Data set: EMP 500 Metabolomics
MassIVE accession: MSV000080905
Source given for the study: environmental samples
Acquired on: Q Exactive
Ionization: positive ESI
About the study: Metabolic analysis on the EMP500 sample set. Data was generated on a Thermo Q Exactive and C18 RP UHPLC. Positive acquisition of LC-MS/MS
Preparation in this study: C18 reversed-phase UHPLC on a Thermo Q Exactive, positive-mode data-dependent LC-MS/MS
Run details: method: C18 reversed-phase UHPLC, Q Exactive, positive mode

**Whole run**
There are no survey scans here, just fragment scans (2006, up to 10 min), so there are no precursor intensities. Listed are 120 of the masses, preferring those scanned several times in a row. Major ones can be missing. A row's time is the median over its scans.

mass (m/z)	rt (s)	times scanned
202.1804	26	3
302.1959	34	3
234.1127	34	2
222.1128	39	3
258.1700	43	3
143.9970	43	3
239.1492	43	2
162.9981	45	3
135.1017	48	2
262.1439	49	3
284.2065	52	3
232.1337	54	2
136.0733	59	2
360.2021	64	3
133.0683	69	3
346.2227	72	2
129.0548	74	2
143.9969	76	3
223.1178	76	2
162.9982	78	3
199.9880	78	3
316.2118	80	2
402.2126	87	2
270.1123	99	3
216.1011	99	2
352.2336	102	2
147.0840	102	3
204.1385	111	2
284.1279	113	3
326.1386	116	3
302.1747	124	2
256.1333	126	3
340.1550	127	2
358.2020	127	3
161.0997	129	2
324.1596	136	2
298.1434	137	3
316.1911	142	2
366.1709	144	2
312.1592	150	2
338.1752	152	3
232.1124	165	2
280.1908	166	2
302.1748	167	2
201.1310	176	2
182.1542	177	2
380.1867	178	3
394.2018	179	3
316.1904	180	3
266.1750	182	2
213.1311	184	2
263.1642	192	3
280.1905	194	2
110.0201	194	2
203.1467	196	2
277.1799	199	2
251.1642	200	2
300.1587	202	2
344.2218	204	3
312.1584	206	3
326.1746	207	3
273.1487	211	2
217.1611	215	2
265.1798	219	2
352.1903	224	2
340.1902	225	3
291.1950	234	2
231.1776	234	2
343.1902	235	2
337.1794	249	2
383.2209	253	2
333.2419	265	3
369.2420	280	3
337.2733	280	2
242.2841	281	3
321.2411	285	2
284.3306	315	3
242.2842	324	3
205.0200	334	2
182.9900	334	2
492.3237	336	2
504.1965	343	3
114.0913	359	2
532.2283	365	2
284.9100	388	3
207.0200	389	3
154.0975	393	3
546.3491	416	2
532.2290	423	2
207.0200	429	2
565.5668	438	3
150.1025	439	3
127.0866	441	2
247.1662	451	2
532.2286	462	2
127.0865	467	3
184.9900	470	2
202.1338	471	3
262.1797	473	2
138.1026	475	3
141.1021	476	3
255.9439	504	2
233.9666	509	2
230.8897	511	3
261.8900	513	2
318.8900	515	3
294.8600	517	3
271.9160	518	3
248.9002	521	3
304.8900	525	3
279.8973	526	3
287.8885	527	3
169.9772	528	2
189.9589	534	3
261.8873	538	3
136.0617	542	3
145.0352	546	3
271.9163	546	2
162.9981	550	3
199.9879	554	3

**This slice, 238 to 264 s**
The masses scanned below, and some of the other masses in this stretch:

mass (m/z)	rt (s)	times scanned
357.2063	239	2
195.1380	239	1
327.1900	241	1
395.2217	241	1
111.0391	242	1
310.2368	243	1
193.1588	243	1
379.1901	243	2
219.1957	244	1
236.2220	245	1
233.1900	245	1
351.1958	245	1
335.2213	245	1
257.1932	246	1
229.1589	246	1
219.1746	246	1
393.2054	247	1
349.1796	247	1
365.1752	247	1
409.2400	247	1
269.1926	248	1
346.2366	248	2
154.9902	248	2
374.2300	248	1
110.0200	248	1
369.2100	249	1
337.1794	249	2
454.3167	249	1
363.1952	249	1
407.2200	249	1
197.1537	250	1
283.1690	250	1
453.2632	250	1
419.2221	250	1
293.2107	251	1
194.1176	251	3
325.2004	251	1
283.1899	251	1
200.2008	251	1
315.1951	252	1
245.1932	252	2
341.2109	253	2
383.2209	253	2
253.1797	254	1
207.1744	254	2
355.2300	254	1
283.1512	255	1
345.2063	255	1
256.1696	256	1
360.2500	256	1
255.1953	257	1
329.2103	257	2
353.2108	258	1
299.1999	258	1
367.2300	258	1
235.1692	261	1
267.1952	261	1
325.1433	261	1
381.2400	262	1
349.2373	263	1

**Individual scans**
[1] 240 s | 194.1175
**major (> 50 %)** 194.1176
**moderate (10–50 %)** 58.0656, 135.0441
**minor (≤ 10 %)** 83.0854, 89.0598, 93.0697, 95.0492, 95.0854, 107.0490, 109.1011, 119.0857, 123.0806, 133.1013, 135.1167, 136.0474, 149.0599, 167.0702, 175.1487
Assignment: Composition C11H16NO2+; not identified further.
Annotated peaks:
  m/z 194.1176 C11H16NO2+ (precursor)
  m/z 149.0599 C9H9O2+ (loss of C2H7N)
  m/z 135.1167 C10H15+ (loss of CHNO2)
  m/z 135.0441 C8H7O2+ (loss of C3H9N)
  m/z 123.0806 C8H11O+ (loss of C3H5NO)
  m/z 109.1011 C8H13+ (loss of C3H3NO2)
  m/z 107.0490 C7H7O+ (loss of C4H9NO)
  m/z 95.0854 C7H11+ (loss of C4H5NO2)
  m/z 95.0492 C6H7O+ (loss of C5H9NO)
  m/z 58.0656 C3H8N+

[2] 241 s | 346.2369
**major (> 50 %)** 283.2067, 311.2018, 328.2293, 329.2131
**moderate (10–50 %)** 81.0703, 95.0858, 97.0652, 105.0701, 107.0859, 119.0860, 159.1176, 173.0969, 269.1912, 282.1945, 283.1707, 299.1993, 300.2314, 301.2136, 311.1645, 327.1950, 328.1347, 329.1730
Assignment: Composition C21H32NO3+; not identified further.
Annotated peaks:
  m/z 329.2131 C21H29O3+ (loss of NH3)
  m/z 328.2293 C21H30NO2+ (loss of H2O)
  m/z 311.2018 C21H27O2+ (loss of H2O + NH3)
  m/z 300.2314 C20H30NO+ (loss of CH2O2)
  m/z 299.1993 C20H27O2+ (loss of CH5NO)
  m/z 283.2067 C20H27O+ (loss of CH5NO2)
  m/z 283.1707 C19H23O2+
  m/z 269.1912 C19H25O+ (loss of C2H7NO2)
  m/z 173.0969 C12H13O+
  m/z 159.1176 C12H15+
  m/z 119.0860 C9H11+
  m/z 107.0859 C8H11+
  m/z 105.0701 C8H9+
  m/z 97.0652 C6H9O+
  m/z 95.0858 C7H11+
  m/z 81.0703 C6H9+

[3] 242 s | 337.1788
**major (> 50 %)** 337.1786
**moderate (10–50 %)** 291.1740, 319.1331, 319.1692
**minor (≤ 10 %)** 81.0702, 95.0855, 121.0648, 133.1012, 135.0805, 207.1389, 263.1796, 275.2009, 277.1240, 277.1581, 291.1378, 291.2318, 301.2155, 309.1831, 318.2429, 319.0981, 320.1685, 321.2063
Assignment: Best ion formula, uncertain: C22H25O3+.
Annotated peaks:
  m/z 337.1786 C22H25O3+ (precursor)
  m/z 319.1692 C22H23O2+ (loss of H2O)
  m/z 291.1740 C21H23O+ (loss of CH2O2)
  m/z 291.1378 C20H19O2+ (loss of C2H6O)
  m/z 277.1581 C20H21O+ (loss of C2H4O2)
  m/z 277.1240 C19H17O2+ (loss of C3H8O)
  m/z 263.1796 C20H23+ (loss of C2H2O3)
  m/z 207.1389 C13H19O2+
  m/z 135.0805 C9H11O+
  m/z 133.1012 C10H13+
  m/z 121.0648 C8H9O+
  m/z 95.0855 C7H11+
  m/z 81.0702 C6H9+

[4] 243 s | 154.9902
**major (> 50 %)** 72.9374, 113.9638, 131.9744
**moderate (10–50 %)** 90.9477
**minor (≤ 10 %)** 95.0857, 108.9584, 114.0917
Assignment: Reads as inorganic or metal-containing ion.

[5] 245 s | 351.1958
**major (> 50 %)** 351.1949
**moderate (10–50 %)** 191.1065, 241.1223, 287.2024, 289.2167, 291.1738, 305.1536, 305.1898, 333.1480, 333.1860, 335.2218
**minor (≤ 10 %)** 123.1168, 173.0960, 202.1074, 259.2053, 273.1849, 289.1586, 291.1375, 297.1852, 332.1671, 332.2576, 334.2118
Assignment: Composition C23H27O3+; not identified further.
Annotated peaks:
  m/z 351.1949 C23H27O3+ (precursor)
  m/z 333.1860 C23H25O2+ (loss of H2O)
  m/z 305.1898 C22H25O+ (loss of CH2O2)
  m/z 305.1536 C21H21O2+ (loss of C2H6O)
  m/z 297.1852 C20H25O2+ (loss of C3H2O)
  m/z 291.1738 C21H23O+ (loss of C2H4O2)
  m/z 291.1375 C20H19O2+ (loss of C3H8O)
  m/z 289.1586 C21H21O+ (loss of C2H6O2)
  m/z 241.1223 C16H17O2+
  m/z 191.1065 C12H15O2+
  m/z 173.0960 C12H13O+
  m/z 123.1168 C9H15+

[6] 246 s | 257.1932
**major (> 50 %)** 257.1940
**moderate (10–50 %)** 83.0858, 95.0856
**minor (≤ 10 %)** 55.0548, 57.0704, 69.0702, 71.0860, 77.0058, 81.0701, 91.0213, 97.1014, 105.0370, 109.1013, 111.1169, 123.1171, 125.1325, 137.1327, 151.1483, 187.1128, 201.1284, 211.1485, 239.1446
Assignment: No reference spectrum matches. Candidate ion formulas, none certain: C15H29OS+ 0.62. Under C15H29OS+: assigned product ions: 151.1483 C11H19+, 137.1327 C10H17+, 125.1325 C9H17+, 123.1171 C9H15+, 111.1169 C8H15+, 109.1013 C8H13+, 105.0370 C4H9OS+, 97.1014 C7H13+, 95.0856 C7H11+, 91.0213 C3H7OS+, 83.0858 C6H11+, 81.0701 C6H9+, 77.0058 C2H5OS+, 71.0860 C5H11+, 69.0702 C5H9+, 57.0704 C4H9+, 55.0548 C4H7+.

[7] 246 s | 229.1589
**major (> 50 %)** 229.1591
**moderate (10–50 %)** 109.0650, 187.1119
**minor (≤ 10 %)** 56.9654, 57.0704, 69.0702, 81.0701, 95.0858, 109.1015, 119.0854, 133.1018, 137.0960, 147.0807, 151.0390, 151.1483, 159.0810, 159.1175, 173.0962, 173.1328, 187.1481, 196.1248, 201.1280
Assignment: Composition C16H21O+; not identified further.
Annotated peaks:
  m/z 229.1591 C16H21O+ (precursor)
  m/z 201.1280 C14H17O+ (loss of C2H4)
  m/z 196.1248 C15H16+•
  m/z 187.1481 C14H19+ (loss of C2H2O)
  m/z 187.1119 C13H15O+ (loss of C3H6)
  m/z 173.1328 C13H17+ (loss of C3H4O)
  m/z 173.0962 C12H13O+ (loss of C4H8)
  m/z 159.1175 C12H15+ (loss of C4H6O)
  m/z 159.0810 C11H11O+ (loss of C5H10)
  m/z 147.0807 C10H11O+ (loss of C6H10)
  m/z 137.0960 C9H13O+ (loss of C7H8)
  m/z 133.1018 C10H13+ (loss of C6H8O)
  m/z 119.0854 C9H11+
  m/z 109.1015 C8H13+
  m/z 109.0650 C7H9O+
  m/z 95.0858 C7H11+
  m/z 81.0701 C6H9+
  m/z 69.0702 C5H9+
  m/z 57.0704 C4H9+

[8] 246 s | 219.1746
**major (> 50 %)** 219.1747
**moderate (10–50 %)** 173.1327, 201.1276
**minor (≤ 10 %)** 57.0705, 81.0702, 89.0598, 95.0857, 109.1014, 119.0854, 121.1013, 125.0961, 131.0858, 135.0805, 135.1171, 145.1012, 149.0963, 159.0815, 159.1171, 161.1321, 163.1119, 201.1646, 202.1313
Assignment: Likely formula C15H22O ([M+H]+, ion C15H23O+).
Annotated peaks:
  m/z 219.1747 C15H23O+ (precursor)
  m/z 201.1646 C15H21+ (loss of H2O)
  m/z 173.1327 C13H17+ (loss of C2H6O)
  m/z 163.1119 C11H15O+ (loss of C4H8)
  m/z 161.1321 C12H17+ (loss of C3H6O)
  m/z 159.1171 C12H15+ (loss of C3H8O)
  m/z 149.0963 C10H13O+ (loss of C5H10)
  m/z 145.1012 C11H13+ (loss of C4H10O)
  m/z 135.1171 C10H15+ (loss of C5H8O)
  m/z 135.0805 C9H11O+ (loss of C6H12)
  m/z 131.0858 C10H11+ (loss of C5H12O)
  m/z 125.0961 C8H13O+ (loss of C7H10)
  m/z 121.1013 C9H13+ (loss of C6H10O)
  m/z 119.0854 C9H11+
  m/z 109.1014 C8H13+
  m/z 95.0857 C7H11+
  m/z 81.0702 C6H9+
  m/z 57.0705 C4H9+

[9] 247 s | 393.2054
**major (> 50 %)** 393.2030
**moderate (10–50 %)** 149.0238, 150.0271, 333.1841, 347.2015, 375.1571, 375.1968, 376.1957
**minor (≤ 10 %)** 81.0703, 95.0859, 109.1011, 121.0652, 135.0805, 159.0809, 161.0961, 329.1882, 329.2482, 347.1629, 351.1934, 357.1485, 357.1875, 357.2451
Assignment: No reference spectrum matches. Candidate ion formulas, none certain: C25H29O4+ 0.89. Under C25H29O4+: peaks explained: 375.1968 C25H27O3+, 357.1875 C25H25O2+, 347.2015 C24H27O2+, 347.1629 C23H23O3+, 333.1841 C23H25O2+, 161.0961 C11H13O+, 159.0809 C11H11O+, 149.0238 C8H5O3+, 135.0805 C9H11O+, 121.0652 C8H9O+, 109.1011 C8H13+, 95.0859 C7H11+, 81.0703 C6H9+. Neutral losses: CH2O2 to 347.2015, C2H6O to 347.1629, C2H4O2 to 333.1841, CH2O2 + H2O to 329.1882.

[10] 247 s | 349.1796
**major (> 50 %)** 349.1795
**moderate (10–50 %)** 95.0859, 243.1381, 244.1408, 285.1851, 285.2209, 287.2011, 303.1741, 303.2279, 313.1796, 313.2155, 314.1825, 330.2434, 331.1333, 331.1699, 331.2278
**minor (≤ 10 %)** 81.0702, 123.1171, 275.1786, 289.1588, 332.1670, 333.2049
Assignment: Best ion formula, uncertain: C23H25O3+.

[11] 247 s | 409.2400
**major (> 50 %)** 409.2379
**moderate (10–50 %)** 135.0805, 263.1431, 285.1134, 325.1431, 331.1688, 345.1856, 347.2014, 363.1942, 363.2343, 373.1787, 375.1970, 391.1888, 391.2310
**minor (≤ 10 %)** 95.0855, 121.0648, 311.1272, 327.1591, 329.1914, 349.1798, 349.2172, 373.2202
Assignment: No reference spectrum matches. No formula scored well. Neutral losses: H2O to 391.2310, 2 H2O to 373.2202, CH2O2 to 363.2343. By mass alone: 95.0855 C7H11+.

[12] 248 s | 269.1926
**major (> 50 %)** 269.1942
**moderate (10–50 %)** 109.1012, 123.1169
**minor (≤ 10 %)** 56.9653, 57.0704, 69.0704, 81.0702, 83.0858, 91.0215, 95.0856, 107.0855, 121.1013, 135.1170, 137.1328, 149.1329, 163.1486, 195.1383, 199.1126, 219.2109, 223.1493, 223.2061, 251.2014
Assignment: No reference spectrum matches. Candidate ion formulas, none certain: C16H29OS+ 0.12. By mass alone: 163.1486 C12H19+, 149.1329 C11H17+, 137.1328 C10H17+, 135.1170 C10H15+, 123.1169 C9H15+, 121.1013 C9H13+, 109.1012 C8H13+, 107.0855 C8H11+, 95.0856 C7H11+, 83.0858 C6H11+, 81.0702 C6H9+, 69.0704 C5H9+, 57.0704 C4H9+.

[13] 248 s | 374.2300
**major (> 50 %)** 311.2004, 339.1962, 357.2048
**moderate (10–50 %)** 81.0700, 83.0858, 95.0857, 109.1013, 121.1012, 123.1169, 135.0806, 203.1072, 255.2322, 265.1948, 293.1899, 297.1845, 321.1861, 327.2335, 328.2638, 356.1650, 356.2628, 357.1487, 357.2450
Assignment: Composition C20H33NNaO4+; not identified further. This ion alone may not settle the call.
Annotated peaks:
  m/z 357.2048 C20H30NaO4+ (loss of NH3)
  m/z 311.2004 C19H28NaO2+ (loss of CH5NO2)
  m/z 255.2322 C16H31O2+
  m/z 203.1072 C13H15O2+
  m/z 135.0806 C9H11O+
  m/z 123.1169 C9H15+
  m/z 121.1012 C9H13+
  m/z 109.1013 C8H13+
  m/z 95.0857 C7H11+
  m/z 83.0858 C6H11+
  m/z 81.0700 C6H9+

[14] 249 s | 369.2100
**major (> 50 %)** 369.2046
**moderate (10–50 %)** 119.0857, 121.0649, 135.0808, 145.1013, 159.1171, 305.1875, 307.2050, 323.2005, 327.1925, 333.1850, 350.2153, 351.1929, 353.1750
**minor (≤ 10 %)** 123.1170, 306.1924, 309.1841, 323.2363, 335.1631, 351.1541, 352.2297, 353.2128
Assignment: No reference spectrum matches. No formula scored well. By mass alone: 159.1171 C12H15+, 145.1013 C11H13+, 123.1170 C9H15+, 119.0857 C9H11+.

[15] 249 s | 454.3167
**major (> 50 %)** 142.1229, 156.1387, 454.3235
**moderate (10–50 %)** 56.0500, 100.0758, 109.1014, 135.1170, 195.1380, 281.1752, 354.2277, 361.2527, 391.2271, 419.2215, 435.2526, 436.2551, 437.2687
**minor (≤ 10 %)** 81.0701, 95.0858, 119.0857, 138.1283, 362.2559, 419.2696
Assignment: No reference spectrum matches. Candidate ion formulas, none certain: C25H44NO6+ 0.23. By mass alone: 156.1387 C9H18NO+, 138.1283 C9H16N+, 135.1170 C10H15+, 119.0857 C9H11+, 109.1014 C8H13+, 95.0858 C7H11+, 81.0701 C6H9+, 56.0500 C3H6N+.

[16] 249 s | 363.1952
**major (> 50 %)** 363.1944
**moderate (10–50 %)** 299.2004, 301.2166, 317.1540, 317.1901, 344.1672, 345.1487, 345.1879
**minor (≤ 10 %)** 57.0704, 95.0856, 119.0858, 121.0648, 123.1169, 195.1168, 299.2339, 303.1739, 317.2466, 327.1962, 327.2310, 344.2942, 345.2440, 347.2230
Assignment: Best ion formula, uncertain: C24H27O3+.

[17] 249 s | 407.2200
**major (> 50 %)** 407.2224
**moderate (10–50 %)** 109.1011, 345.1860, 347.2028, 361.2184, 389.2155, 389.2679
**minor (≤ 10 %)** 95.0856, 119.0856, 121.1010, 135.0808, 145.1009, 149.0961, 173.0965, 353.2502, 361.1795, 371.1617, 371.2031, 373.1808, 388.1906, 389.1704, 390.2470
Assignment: Composition C24H32NaO4+; not identified further. This ion alone may not settle the call.
Annotated peaks:
  m/z 407.2224 C24H32NaO4+ (precursor)
  m/z 361.1795 C22H26NaO3+ (loss of C2H6O)
  m/z 347.2028 C24H27O2+
  m/z 173.0965 C12H13O+
  m/z 149.0961 C10H13O+
  m/z 145.1009 C11H13+
  m/z 135.0808 C9H11O+
  m/z 121.1010 C9H13+
  m/z 119.0856 C9H11+
  m/z 109.1011 C8H13+
  m/z 95.0856 C7H11+

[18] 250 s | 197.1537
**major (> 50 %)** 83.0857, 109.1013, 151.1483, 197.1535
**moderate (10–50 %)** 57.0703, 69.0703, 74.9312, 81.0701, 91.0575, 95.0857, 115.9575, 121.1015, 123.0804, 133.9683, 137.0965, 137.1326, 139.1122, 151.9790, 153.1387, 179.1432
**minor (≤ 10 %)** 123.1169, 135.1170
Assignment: Likely formula C12H20O2 ([M+H]+, ion C12H21O2+).
Annotated peaks:
  m/z 197.1535 C12H21O2+ (precursor)
  m/z 179.1432 C12H19O+ (loss of H2O)
  m/z 151.1483 C11H19+ (loss of CH2O2)
  m/z 139.1122 C9H15O+ (loss of C3H6O)
  m/z 137.1326 C10H17+ (loss of C2H4O2)
  m/z 137.0965 C9H13O+ (loss of C3H8O)
  m/z 135.1170 C10H15+ (loss of C2H6O2)
  m/z 123.1169 C9H15+ (loss of C3H6O2)
  m/z 123.0804 C8H11O+ (loss of C4H10O)
  m/z 121.1015 C9H13+ (loss of C3H8O2)
  m/z 109.1013 C8H13+ (loss of C4H8O2)
  m/z 95.0857 C7H11+
  m/z 83.0857 C6H11+
  m/z 81.0701 C6H9+
  m/z 69.0703 C5H9+
  m/z 57.0703 C4H9+

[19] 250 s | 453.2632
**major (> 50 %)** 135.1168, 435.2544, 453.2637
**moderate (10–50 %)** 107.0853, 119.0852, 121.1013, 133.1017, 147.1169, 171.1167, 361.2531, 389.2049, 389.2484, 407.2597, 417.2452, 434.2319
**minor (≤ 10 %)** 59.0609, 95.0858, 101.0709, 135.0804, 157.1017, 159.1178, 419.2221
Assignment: Best ion formula, uncertain: C28H37O5+.
Annotated peaks:
  m/z 453.2637 C28H37O5+ (precursor)
  m/z 435.2544 C28H35O4+ (loss of H2O)
  m/z 419.2221 C27H31O4+
  m/z 417.2452 C28H33O3+ (loss of 2 H2O)
  m/z 407.2597 C27H35O3+ (loss of CH2O2)
  m/z 389.2484 C27H33O2+ (loss of CH2O2 + H2O)
  m/z 361.2531 C26H33O+ (loss of C2H4O4)
  m/z 171.1167 C13H15+
  m/z 159.1178 C12H15+
  m/z 157.1017 C12H13+
  m/z 147.1169 C11H15+
  m/z 135.1168 C10H15+
  m/z 135.0804 C9H11O+
  m/z 133.1017 C10H13+
  m/z 121.1013 C9H13+
  m/z 119.0852 C9H11+
  m/z 107.0853 C8H11+
  m/z 95.0858 C7H11+

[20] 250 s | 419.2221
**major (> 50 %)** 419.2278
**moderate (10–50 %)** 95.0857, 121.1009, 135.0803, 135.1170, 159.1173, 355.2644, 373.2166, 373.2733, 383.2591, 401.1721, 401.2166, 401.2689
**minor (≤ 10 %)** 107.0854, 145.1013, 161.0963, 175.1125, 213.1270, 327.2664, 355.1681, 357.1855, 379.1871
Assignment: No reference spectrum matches. No formula scored well. Neutral losses: CH2O2 to 373.2166. By mass alone: 159.1173 C12H15+, 145.1013 C11H13+, 135.1170 C10H15+, 121.1009 C9H13+, 107.0854 C8H11+, 95.0857 C7H11+.

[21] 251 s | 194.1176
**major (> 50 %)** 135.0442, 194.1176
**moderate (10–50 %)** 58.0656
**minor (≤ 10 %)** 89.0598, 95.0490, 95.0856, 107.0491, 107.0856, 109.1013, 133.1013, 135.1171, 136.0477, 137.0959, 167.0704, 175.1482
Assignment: Composition C11H16NO2+; not identified further.
Annotated peaks:
  m/z 194.1176 C11H16NO2+ (precursor)
  m/z 135.0442 C8H7O2+ (loss of C3H9N)
  m/z 109.1013 C8H13+ (loss of C3H3NO2)
  m/z 107.0856 C8H11+ (loss of C3H5NO2)
  m/z 107.0491 C7H7O+ (loss of C4H9NO)
  m/z 95.0490 C6H7O+ (loss of C5H9NO)
  m/z 58.0656 C3H8N+

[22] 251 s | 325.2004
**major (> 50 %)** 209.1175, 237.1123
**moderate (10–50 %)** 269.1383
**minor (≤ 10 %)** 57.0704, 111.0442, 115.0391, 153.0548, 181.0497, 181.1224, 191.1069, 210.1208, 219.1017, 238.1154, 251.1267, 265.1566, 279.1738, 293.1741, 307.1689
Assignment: Likely formula C18H28O5 ([M+H]+, ion C18H29O5+).
Annotated peaks:
  m/z 293.1741 C17H25O4+ (loss of CH4O)
  m/z 269.1383 C14H21O5+ (loss of C4H8)
  m/z 237.1123 C13H17O4+ (loss of C5H12O)
  m/z 209.1175 C12H17O3+
  m/z 191.1069 C12H15O2+
  m/z 181.0497 C9H9O4+
  m/z 153.0548 C8H9O3+
  m/z 111.0442 C6H7O2+
  m/z 57.0704 C4H9+

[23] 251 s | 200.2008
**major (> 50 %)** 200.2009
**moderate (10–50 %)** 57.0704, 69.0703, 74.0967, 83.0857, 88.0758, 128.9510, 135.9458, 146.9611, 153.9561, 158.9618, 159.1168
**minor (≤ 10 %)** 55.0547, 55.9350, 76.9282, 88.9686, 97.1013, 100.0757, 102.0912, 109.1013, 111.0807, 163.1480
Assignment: Likely formula C12H25NO ([M+H]+, ion C12H26NO+).

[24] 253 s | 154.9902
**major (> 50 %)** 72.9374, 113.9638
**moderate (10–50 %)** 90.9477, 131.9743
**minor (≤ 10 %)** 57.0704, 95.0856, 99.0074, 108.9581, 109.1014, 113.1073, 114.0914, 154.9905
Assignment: Reads as inorganic or metal-containing ion.

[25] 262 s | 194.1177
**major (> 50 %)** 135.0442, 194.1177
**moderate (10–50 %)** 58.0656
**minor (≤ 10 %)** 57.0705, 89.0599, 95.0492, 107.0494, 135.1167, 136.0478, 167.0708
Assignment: Likely formula C11H16NO2 ([M]+, ion C11H16NO2+).
Annotated peaks:
  m/z 194.1177 C11H16NO2+ (precursor)
  m/z 135.0442 C8H7O2+ (loss of C3H9N)
  m/z 107.0494 C7H7O+ (loss of C4H9NO)
  m/z 58.0656 C3H8N+
  m/z 57.0705 C4H9+
Ranked candidates for C11H16NO2 [M]+:
  (4-carboxyphenyl)methyl-trimethylazanium, C[N+](C)(C)Cc1ccc(C(=O)O)cc1 0.57
  (3-carboxyphenyl)methyl-trimethylazanium, C[N+](C)(C)Cc1cccc(C(=O)O)c1 0.06
  not listed 0.37

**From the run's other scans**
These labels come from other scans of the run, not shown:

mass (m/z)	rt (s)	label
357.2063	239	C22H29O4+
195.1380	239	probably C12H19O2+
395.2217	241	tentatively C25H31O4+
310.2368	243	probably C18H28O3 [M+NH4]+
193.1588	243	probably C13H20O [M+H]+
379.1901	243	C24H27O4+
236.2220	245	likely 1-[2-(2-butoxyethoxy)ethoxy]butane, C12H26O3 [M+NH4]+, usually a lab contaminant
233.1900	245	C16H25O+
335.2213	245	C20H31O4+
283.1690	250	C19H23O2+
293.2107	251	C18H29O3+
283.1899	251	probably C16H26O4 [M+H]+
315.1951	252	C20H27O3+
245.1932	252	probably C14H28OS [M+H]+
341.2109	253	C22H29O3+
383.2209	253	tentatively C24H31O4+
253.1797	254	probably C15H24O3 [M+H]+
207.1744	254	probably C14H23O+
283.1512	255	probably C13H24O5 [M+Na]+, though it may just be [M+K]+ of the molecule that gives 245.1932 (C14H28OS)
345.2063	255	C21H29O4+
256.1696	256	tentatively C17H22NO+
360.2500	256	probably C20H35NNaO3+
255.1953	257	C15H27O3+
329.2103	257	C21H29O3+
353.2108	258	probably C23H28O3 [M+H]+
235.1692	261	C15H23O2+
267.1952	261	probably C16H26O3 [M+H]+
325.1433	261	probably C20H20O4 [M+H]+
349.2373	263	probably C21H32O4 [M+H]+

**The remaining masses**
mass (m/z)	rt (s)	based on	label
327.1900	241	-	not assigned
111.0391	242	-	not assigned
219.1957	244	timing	probably [M+H]+ of the molecule that gives 236.2220 (likely 1-[2-(2-butoxyethoxy)ethoxy]butane), usually a lab contaminant
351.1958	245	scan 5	C23H27O3+
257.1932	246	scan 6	not assigned
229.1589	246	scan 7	C16H21O+
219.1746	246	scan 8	probably C15H22O [M+H]+
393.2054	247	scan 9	not assigned
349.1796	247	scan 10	tentatively C23H25O3+
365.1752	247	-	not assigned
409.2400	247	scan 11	not assigned
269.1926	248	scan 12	not assigned
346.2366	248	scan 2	C21H32NO3+
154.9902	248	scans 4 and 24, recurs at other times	probably an inorganic or metal-containing ion (perhaps background, or a peak's tail)
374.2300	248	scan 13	probably C20H33NNaO4+
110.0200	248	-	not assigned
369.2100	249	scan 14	not assigned
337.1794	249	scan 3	tentatively C22H25O3+
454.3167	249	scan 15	not assigned
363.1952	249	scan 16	tentatively C24H27O3+
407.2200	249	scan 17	probably C24H32NaO4+
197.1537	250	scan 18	probably C12H20O2 [M+H]+
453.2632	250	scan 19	tentatively C28H37O5+
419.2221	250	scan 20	not assigned
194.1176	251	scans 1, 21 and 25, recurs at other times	probably C11H16NO2 [M]+ (perhaps background, or a peak's tail)
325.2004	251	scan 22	probably C18H28O5 [M+H]+
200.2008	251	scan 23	probably C12H25NO [M+H]+
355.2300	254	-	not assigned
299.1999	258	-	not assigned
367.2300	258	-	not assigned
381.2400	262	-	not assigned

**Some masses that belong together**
- At 245 s, 2 masses probably come from one molecule, likely 1-[2-(2-butoxyethoxy)ethoxy]butane (C12H26O3), usually a lab contaminant: 236.2220 [M+NH4]+ and 219.1957 [M+H]+.